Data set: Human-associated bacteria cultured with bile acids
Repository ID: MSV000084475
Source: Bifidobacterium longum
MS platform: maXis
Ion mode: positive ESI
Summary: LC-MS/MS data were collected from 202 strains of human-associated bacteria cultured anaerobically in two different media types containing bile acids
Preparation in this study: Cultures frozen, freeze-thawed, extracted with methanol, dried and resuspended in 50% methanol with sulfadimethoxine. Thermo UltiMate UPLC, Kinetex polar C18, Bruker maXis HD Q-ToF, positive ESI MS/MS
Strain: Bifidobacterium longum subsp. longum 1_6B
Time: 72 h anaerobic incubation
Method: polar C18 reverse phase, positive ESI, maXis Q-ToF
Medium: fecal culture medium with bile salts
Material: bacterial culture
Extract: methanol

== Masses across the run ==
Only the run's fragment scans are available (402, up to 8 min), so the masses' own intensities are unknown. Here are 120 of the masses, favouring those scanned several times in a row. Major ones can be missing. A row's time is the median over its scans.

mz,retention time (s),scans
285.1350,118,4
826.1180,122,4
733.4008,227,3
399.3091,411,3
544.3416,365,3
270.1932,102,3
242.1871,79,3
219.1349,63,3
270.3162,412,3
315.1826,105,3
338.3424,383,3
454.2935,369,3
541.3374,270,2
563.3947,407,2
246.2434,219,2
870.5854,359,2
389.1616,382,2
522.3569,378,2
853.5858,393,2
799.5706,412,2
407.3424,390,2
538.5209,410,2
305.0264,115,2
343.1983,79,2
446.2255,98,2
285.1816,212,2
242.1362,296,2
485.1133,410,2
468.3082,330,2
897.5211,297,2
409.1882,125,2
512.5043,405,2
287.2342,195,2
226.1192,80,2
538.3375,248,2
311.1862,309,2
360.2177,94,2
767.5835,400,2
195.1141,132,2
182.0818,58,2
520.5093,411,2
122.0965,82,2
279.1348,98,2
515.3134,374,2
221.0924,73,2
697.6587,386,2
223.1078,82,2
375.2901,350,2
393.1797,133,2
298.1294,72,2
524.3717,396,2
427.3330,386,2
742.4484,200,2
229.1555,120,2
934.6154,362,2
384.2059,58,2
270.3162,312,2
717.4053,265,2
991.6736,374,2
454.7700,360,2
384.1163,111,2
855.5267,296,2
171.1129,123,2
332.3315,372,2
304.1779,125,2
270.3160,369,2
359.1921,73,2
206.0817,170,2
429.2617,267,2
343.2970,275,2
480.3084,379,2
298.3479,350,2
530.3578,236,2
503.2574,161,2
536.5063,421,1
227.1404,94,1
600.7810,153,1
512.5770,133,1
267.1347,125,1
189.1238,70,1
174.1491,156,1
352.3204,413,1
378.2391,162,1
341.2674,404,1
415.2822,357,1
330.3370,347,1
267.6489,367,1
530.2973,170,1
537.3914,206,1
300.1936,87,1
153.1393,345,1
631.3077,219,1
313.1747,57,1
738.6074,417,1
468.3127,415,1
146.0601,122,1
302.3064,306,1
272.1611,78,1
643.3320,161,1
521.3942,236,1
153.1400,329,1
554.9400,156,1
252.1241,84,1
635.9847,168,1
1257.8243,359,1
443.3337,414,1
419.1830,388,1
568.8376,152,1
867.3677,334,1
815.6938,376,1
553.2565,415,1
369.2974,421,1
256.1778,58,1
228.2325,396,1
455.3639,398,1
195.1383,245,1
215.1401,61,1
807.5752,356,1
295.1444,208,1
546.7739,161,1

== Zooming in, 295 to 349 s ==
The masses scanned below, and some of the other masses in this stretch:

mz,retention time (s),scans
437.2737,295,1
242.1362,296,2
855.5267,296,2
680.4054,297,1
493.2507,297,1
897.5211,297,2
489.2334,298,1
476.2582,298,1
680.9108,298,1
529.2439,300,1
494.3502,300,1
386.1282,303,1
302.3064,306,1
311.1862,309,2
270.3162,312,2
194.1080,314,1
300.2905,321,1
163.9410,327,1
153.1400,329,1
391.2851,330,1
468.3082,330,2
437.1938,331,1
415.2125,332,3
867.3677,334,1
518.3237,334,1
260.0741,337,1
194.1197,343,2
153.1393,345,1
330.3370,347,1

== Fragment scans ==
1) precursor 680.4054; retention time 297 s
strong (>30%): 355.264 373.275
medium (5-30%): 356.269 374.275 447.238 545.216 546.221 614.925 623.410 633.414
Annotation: Tentative composition C36H58NO11+. A better scan would help confirm this. Confidence 0.70.
Peaks:
447.238 = C25H35O7+
373.275 = C24H37O3+
355.264 = C24H35O2+

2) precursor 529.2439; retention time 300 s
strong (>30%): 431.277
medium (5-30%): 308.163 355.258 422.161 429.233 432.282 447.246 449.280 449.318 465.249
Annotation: Tentative composition C24H42NaO9S+. Confidence 0.53.
Peaks:
431.277 = C24H40NaO5+ (loss of H2O4S)
429.233 = C22H37O6S+

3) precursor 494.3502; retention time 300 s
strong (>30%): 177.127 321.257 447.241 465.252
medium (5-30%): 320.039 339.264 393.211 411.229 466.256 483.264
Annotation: The ion is C28H48NO6+. A better scan would help confirm this. Some main peaks are unassigned, so the spectrum may be mixed.

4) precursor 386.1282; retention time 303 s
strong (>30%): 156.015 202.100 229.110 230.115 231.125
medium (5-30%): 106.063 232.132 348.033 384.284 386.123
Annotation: Ion C18H20N5O3S+, likely [M+H]+ of C18H19N5O3S; structure open. Confidence 0.77.
Peaks:
231.125 = C12H15N4O+
230.115 = C12H14N4O+•
229.110 = C14H15NO2+•
202.100 = C13H14O2+•

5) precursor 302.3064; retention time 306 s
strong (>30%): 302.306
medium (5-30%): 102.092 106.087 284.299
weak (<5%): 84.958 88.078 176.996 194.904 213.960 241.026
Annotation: Tentative composition C18H40NO2+.

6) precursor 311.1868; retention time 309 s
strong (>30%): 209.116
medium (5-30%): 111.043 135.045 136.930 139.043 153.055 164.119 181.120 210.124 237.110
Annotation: Tentative composition C17H27O5+. A better scan would help confirm this.

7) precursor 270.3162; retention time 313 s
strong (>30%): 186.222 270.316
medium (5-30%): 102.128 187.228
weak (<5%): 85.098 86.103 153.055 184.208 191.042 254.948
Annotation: The ion is C18H40N+. Confidence 0.91. Class: Organonitrogen compounds. A better scan would help confirm this.
Peaks:
270.316 = precursor
186.222 = C12H28N+ (loss of C6H12)
102.128 = C6H16N+

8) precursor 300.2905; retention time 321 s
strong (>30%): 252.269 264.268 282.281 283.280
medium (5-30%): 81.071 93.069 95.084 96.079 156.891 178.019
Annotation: The ion is C18H38NO2+.

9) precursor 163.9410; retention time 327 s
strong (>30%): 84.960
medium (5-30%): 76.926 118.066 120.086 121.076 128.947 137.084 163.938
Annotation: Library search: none. No formula scored well.

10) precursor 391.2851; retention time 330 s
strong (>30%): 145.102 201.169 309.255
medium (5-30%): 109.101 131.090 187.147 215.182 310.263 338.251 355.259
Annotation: The ion is C24H39O4+.

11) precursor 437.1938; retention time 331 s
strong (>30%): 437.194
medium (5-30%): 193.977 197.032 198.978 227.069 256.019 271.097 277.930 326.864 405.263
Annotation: Tentative composition C24H30NaO6+. A better scan would help confirm this.

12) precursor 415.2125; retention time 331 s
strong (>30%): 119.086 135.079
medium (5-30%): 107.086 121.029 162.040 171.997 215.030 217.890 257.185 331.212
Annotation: Tentative composition C24H31O6+. Confidence 0.84.
Peaks:
121.029 = C7H5O2+
119.086 = C9H11+
107.086 = C8H11+

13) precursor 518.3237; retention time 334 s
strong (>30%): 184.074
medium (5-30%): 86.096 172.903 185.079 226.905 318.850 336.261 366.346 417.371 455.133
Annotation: A weak lead: LPC 18:3, C26H48NO7P, [M+H]+. Confidence 0.58.
Peaks:
184.074 = C5H15NO4P+
86.096 = C5H12N+

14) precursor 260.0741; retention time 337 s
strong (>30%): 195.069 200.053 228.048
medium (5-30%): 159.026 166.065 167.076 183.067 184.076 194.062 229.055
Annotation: Ion C14H14NO2S+, likely [M+H]+ of C14H13NO2S; structure open. Confidence 0.77.
Structure candidates for C14H13NO2S [M+H]+, most likely first:
methyl 2-benzyl-4-sulfanylidene-1H-pyridine-3-carboxylate, COC(=O)c1c(Cc2ccccc2)[nH]ccc1=S (0.05)
COC(=O)c1sc2c(c1N)CCc1ccccc1-2 (0.04)
3,7-dimethoxy-10H-phenothiazine, COc1ccc2c(c1)Sc1cc(OC)ccc1N2 (0.04)
not listed (0.87)
Peaks:
229.055 = C13H11NOS+•
228.048 = C13H10NOS+ (loss of CH4O)
200.053 = C12H10NS+ (loss of C2H4O2)
195.069 = C13H9NO+•
194.062 = C13H8NO+
184.076 = C12H10NO+ (loss of C2H4OS)
166.065 = C12H8N+ (loss of C2H6O2S)
159.026 = C10H7S+

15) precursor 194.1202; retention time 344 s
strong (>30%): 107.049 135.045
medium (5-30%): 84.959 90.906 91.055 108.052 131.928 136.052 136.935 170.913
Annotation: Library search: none. No formula scored well.

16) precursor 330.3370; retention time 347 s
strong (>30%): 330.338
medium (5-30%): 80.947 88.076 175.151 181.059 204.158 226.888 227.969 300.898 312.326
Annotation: Tentative composition C20H44NO2+.

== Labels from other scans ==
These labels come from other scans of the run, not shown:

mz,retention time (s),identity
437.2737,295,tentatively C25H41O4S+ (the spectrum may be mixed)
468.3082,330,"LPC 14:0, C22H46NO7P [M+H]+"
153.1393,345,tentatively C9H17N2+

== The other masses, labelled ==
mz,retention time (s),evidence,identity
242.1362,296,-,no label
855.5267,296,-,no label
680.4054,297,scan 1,tentatively C36H58NO11+
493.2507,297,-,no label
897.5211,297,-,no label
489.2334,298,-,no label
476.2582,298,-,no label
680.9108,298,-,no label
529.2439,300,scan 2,tentatively C24H42NaO9S+
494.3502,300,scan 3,probably C28H48NO6+ (the spectrum may be mixed)
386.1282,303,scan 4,probably C18H19N5O3S [M+H]+
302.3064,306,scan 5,tentatively C18H40NO2+
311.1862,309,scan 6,tentatively C17H27O5+
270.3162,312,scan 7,probably C18H40N+
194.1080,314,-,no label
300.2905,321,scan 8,probably C18H38NO2+
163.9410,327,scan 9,no label
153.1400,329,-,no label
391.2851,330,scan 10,probably C24H39O4+
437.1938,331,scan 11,tentatively C24H30NaO6+
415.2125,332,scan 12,tentatively C24H31O6+
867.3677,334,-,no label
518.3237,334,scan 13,"tentatively LPC 18:3, C26H48NO7P [M+H]+"
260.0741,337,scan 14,probably C14H13NO2S [M+H]+
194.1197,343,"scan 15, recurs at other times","no label (perhaps background, or a peak's tail)"
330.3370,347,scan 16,tentatively C20H44NO2+